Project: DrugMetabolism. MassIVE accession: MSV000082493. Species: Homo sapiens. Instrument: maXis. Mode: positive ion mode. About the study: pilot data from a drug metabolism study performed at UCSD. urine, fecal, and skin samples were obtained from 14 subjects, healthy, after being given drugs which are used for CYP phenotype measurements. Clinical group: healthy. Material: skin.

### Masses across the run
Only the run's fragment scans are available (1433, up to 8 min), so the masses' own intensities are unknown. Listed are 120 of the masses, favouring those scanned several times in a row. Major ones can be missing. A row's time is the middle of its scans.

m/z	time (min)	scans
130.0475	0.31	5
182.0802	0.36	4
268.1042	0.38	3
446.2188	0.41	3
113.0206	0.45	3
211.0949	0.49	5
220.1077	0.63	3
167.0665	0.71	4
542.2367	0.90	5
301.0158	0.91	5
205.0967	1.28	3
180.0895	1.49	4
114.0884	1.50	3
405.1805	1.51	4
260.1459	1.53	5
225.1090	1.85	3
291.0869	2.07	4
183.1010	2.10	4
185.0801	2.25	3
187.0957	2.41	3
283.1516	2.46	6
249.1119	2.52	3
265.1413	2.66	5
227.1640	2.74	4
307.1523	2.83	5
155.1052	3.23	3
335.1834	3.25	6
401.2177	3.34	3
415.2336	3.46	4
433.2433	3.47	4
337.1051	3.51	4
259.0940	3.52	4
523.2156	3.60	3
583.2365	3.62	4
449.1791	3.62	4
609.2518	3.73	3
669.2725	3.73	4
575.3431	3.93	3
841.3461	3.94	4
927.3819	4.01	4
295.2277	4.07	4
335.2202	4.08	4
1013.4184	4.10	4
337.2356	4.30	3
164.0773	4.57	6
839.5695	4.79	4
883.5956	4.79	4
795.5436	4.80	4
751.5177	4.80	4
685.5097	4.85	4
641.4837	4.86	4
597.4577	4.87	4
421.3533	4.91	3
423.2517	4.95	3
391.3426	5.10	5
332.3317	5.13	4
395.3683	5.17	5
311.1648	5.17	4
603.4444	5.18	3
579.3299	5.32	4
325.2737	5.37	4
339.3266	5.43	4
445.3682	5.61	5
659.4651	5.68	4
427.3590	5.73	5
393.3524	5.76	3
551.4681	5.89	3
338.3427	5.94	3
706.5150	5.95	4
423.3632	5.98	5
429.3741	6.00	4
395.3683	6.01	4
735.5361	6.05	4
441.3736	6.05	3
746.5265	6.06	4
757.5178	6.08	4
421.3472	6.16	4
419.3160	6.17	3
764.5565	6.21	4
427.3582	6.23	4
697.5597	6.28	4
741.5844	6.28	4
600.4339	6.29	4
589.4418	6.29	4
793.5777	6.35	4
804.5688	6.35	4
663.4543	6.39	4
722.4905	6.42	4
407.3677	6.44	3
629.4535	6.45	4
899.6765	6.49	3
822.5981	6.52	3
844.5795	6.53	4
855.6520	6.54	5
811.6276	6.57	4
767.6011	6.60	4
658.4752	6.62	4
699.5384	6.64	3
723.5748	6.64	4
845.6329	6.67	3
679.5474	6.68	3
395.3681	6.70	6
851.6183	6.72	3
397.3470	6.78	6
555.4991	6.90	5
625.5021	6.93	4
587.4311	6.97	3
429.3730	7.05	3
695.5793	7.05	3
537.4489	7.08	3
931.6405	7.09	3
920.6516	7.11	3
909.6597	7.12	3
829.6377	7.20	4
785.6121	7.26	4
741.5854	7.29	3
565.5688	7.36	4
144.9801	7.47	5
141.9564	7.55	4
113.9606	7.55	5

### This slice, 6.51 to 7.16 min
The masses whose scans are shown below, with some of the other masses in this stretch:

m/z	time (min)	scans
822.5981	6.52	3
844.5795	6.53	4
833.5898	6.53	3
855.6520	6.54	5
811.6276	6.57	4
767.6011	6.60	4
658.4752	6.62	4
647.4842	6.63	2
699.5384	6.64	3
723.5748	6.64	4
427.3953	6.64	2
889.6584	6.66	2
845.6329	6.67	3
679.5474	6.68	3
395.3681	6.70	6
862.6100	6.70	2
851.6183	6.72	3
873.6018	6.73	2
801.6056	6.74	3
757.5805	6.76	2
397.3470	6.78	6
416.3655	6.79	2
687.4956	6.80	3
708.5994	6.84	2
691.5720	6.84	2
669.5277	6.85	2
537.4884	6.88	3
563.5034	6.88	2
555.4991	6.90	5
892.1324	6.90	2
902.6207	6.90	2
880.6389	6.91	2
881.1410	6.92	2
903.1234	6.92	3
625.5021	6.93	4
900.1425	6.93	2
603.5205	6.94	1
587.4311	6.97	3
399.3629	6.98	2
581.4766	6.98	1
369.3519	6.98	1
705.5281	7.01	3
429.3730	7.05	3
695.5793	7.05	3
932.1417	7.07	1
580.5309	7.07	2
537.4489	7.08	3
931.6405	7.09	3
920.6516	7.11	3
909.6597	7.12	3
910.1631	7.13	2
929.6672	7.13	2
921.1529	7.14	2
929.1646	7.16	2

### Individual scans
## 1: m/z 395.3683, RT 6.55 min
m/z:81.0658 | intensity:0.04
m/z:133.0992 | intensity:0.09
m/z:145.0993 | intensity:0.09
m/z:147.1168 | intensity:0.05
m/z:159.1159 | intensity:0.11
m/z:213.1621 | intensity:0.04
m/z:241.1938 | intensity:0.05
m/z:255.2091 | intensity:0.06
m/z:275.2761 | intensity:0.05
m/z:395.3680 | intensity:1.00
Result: Tentative composition C29H47+. This scan alone may not settle the call.
Possible structures (probability):
27% Ikshusterol, CCC(CCC(C)C1CCC2C3C(O)C=C4CC(O)CCC4(C)C3CCC12C)C(C)C as [M+H-2H2O]+
6% CCC(CCC(C)C1CCC2C3C=CC4=CC=CCC4(C)C3CCC12C)C(C)C as [M+H]+
4% CCC(C=CC(C)C1CCC2C3CC=C4CC=CCC4(C)C3CCC12C)C(C)C as [M+H]+
63% something else
Annotated peaks:
395.3680 = precursor
255.2091 = C19H27+
241.1938 = C18H25+
213.1621 = C16H21+
159.1159 = C12H15+
147.1168 = C11H15+
145.0993 = C11H13+
133.0992 = C10H13+

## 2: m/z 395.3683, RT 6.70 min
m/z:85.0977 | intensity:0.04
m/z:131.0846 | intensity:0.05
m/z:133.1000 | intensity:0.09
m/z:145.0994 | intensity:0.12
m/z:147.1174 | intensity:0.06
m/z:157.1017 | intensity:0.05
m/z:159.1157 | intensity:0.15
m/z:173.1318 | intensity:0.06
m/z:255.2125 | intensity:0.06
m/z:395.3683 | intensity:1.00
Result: Tentative composition C29H47+. Likely class: Steroids and steroid derivatives.
Possible structures (probability):
19% Ikshusterol, CCC(CCC(C)C1CCC2C3C(O)C=C4CC(O)CCC4(C)C3CCC12C)C(C)C as [M+H-2H2O]+
4% Stigmast-4-ene-3,6-diol, CCC(CCC(C)C1CCC2C3CC(O)C4=CC(O)CCC4(C)C3CCC12C)C(C)C as [M+H-2H2O]+
4% CCC(CCC(C)C1CCC2C3C=CC4=CC=CCC4(C)C3CCC12C)C(C)C as [M+H]+
73% something else
Annotated peaks:
395.3683 = precursor
173.1318 = C13H17+
159.1157 = C12H15+
157.1017 = C12H13+
147.1174 = C11H15+
145.0994 = C11H13+
133.1000 = C10H13+
131.0846 = C10H11+

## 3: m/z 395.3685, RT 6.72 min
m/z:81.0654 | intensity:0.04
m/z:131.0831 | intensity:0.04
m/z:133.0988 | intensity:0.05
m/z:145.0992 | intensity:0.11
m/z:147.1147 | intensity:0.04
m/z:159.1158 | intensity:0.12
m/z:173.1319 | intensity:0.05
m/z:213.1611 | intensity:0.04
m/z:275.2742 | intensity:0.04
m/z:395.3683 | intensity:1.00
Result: Tentative composition C29H47+.
Possible structures (probability):
19% Ikshusterol, CCC(CCC(C)C1CCC2C3C(O)C=C4CC(O)CCC4(C)C3CCC12C)C(C)C as [M+H-2H2O]+
4% Stigmast-4-ene-3,6-diol, CCC(CCC(C)C1CCC2C3CC(O)C4=CC(O)CCC4(C)C3CCC12C)C(C)C as [M+H-2H2O]+
4% CCC(CCC(C)C1CCC2C3C=CC4=CC=CCC4(C)C3CCC12C)C(C)C as [M+H]+
73% something else
Annotated peaks:
395.3683 = precursor
275.2742 = C20H35+
213.1611 = C16H21+
173.1319 = C13H17+
159.1158 = C12H15+
145.0992 = C11H13+

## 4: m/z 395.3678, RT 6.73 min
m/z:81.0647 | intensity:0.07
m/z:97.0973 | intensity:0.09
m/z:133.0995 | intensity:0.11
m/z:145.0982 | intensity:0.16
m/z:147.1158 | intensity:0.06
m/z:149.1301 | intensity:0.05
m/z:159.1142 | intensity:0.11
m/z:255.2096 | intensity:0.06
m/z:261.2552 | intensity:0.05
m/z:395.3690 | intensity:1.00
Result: Tentative composition C29H47+.

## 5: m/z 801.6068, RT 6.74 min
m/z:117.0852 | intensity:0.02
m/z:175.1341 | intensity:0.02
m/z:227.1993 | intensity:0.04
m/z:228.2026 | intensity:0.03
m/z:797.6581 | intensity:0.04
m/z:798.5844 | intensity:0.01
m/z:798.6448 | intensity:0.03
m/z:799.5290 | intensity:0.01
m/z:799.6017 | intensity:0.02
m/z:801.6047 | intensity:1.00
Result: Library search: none. No confident formula.

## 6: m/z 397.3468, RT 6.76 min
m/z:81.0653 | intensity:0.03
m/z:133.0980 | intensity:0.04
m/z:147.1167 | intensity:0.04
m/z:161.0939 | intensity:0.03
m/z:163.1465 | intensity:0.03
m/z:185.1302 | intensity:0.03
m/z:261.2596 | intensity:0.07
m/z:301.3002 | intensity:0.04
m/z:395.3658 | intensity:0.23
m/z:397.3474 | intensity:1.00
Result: The ion is C28H45O+. This scan alone may not settle the call.

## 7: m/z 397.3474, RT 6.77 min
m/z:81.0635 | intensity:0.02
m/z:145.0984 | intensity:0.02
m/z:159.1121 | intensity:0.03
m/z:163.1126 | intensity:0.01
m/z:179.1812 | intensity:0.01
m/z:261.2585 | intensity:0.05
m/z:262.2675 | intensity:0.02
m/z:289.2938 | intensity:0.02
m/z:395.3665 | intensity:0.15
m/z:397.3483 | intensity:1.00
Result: Tentative composition C28H45O+. This scan alone may not settle the call.

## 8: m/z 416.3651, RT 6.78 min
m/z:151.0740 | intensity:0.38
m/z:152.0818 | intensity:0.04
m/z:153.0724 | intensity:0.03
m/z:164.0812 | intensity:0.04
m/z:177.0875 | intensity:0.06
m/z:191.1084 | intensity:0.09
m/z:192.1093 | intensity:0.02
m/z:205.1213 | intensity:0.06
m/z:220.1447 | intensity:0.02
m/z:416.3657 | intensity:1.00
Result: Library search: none. Tentative formulas, best first: C24H51NO2P+ 0.32; C26H46N3O+ 0.19.

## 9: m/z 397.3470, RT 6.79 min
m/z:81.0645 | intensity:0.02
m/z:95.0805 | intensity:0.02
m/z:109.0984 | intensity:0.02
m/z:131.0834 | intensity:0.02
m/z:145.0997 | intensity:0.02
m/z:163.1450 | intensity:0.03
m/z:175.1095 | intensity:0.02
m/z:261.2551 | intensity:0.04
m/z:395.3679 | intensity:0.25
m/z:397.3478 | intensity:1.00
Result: Tentative composition C28H45O+.

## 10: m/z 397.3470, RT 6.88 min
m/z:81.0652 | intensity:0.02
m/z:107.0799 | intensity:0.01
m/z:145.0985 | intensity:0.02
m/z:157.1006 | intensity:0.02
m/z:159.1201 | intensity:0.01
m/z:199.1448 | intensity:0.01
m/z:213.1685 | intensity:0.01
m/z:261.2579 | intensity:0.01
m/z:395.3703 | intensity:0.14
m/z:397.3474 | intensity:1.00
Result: Tentative composition C28H45O+.

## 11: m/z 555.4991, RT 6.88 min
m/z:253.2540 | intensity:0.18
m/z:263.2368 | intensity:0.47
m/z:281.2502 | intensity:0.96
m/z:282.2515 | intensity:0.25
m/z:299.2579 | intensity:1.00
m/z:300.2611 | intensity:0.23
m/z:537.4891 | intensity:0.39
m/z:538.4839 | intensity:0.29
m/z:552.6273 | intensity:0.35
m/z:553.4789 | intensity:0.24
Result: The ion is C34H67O5+.

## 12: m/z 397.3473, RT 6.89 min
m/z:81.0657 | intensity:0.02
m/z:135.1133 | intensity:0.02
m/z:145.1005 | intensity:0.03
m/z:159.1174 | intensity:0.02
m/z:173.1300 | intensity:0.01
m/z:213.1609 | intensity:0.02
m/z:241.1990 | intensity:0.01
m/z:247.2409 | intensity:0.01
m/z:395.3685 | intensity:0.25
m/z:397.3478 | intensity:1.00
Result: The ion is C28H45O+. This scan alone may not settle the call.

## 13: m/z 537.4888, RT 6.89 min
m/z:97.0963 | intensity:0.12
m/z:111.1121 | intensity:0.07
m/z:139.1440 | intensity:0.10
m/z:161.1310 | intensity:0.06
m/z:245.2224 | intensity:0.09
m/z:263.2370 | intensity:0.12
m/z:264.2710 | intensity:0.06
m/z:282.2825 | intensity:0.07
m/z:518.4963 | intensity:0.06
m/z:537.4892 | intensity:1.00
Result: Tentative composition C34H65O4+. This ion alone may not settle the call.

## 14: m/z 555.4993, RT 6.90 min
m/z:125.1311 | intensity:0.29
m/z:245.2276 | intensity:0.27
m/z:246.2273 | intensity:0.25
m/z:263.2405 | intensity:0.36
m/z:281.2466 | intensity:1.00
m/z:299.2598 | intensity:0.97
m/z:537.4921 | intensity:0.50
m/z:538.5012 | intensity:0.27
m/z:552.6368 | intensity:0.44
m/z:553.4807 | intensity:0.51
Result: Tentative composition C34H67O5+.

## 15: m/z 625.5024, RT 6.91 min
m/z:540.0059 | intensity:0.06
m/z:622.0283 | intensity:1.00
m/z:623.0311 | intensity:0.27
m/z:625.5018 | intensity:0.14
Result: The ion is C35H70NaO7+. This ion alone may not settle the call. Much of the strong signal is not assigned to this ion.

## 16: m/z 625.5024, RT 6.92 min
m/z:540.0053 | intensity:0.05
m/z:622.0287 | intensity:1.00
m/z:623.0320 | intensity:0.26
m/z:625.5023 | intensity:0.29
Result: The ion is C35H70NaO7+. This ion alone may not settle the call. Much of the strong signal is not assigned to this ion.

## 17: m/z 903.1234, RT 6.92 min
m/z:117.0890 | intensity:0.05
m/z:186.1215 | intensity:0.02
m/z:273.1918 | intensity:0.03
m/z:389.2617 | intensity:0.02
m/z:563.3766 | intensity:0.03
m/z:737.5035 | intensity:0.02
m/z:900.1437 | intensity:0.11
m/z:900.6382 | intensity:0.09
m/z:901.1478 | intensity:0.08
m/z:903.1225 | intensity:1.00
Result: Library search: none. No confident formula.

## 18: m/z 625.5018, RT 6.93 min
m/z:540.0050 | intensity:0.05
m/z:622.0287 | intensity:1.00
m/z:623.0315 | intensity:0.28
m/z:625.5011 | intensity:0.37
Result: The ion is C35H70NaO7+. This ion alone may not settle the call. Much of the strong signal is not assigned to this ion.

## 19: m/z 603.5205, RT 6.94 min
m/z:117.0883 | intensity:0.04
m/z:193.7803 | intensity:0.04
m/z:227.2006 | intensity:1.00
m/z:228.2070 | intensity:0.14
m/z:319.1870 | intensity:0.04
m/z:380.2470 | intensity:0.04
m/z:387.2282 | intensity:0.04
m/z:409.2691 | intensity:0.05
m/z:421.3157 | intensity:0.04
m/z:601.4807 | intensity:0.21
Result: [M+H]+ of C35H70O7; a weak lead is CCCCCCCCCCCCCOCCOCCOCCOCCOCCOC(=O)CCCCCCCCCCC or something close to it.
Annotated peaks:
227.2006 = C14H27O2+

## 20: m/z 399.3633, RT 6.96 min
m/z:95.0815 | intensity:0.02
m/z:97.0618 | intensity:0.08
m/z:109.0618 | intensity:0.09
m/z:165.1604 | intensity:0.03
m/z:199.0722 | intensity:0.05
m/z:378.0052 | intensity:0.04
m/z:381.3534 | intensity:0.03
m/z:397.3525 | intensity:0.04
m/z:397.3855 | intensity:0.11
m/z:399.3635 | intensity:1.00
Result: Tentative composition C28H47O+.

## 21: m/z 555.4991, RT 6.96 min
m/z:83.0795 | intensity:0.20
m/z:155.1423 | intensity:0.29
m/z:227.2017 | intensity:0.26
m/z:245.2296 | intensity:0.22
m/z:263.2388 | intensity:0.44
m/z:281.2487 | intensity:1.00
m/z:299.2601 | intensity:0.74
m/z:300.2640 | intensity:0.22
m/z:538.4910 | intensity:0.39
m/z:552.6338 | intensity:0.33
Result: Tentative composition C34H67O5+.

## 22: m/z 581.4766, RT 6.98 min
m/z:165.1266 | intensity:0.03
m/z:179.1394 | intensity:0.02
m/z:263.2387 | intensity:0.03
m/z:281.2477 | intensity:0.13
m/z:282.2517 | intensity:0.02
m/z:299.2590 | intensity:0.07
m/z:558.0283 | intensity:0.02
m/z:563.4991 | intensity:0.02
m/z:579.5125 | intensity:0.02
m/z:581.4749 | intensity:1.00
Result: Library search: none. No confident formula.

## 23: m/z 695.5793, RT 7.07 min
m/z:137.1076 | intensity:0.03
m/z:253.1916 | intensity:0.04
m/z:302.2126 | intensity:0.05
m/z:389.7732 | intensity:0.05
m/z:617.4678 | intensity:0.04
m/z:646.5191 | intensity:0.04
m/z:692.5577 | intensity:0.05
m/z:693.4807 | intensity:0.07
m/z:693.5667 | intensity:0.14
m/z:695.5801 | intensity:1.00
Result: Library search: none. No confident formula. By mass alone: 137.1076 C8H13N2+.

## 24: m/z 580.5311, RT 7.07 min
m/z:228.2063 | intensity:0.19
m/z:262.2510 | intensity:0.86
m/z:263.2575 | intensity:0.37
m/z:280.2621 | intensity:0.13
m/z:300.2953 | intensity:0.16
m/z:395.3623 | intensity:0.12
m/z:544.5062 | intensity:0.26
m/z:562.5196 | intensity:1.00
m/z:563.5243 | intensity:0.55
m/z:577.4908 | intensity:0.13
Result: A weak lead: Cer 36:2;O3, C36H69NO4, [M+H]+.
Annotated peaks:
562.5196 = C36H68NO3+ (loss of H2O)
544.5062 = C36H66NO2+ (loss of 2 H2O)
280.2621 = C18H34NO+
262.2510 = C18H32N+

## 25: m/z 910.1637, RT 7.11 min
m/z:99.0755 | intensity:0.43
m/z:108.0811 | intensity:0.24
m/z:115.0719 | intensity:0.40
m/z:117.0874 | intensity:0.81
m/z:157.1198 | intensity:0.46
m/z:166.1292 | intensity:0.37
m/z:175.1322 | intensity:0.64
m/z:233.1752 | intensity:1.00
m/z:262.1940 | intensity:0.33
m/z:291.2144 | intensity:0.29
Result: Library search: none. No confident formula. By mass alone: 108.0811 C7H10N+.

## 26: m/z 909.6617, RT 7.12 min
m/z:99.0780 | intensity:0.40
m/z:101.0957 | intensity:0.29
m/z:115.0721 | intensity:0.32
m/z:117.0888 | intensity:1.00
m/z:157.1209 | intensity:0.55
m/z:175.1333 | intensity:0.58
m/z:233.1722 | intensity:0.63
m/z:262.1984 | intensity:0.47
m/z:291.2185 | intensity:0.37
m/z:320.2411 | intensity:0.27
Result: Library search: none. No confident formula.

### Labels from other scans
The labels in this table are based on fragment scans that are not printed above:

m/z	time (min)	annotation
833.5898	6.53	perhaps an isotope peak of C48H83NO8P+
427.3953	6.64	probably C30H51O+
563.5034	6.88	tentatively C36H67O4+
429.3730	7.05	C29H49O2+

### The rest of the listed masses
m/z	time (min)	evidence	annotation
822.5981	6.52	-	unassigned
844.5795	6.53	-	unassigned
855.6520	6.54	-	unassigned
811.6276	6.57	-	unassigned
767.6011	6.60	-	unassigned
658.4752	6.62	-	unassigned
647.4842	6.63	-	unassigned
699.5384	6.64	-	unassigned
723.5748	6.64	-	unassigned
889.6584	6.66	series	probably an ethoxylated polymer, one of a series 44.026 Da apart in neutral mass
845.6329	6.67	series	probably an ethoxylated polymer, one of a series 44.026 Da apart in neutral mass
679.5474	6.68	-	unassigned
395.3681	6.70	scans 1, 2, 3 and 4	tentatively C29H47+
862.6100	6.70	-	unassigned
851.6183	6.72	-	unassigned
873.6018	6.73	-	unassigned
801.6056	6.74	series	probably an ethoxylated polymer, one of a series 44.026 Da apart in neutral mass
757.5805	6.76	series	probably an ethoxylated polymer, one of a series 44.026 Da apart in neutral mass
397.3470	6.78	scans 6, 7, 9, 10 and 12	probably C28H45O+
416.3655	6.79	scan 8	unassigned
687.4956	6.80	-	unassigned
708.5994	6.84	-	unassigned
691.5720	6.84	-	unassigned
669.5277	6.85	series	probably an ethoxylated polymer, one of a series 44.026 Da apart in neutral mass
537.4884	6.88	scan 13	tentatively C34H65O4+
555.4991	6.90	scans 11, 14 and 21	probably C34H67O5+
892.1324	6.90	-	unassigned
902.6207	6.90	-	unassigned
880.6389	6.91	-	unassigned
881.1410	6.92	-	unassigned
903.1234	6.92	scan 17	unassigned
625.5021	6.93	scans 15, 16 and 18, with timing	probably [M+Na]+ of the molecule that gives 603.5205 (C35H70O7), usually a lab contaminant
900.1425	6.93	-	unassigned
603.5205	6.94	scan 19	tentatively CCCCCCCCCCCCCOCCOCCOCCOCCOCCOC(=O)CCCCCCCCCCC or an isomer, C35H70O7 [M+H]+, usually a lab contaminant
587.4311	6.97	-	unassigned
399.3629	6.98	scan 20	tentatively C28H47O+
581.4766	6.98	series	probably an ethoxylated polymer, one of a series 44.026 Da apart in neutral mass
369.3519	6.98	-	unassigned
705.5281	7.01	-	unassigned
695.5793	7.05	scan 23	unassigned
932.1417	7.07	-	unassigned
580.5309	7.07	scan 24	tentatively Cer 36:2;O3, C36H69NO4 [M+H]+
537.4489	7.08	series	probably an ethoxylated polymer, one of a series 44.026 Da apart in neutral mass
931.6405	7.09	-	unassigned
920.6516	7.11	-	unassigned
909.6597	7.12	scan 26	unassigned
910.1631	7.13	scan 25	unassigned
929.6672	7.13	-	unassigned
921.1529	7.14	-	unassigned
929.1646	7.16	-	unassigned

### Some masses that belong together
- At 6.94 min, 2 masses probably come from one molecule, tentatively CCCCCCCCCCCCCOCCOCCOCCOCCOCCOC(=O)CCCCCCCCCCC or an isomer (C35H70O7), usually a lab contaminant: 603.5205 [M+H]+ and 625.5021 [M+Na]+.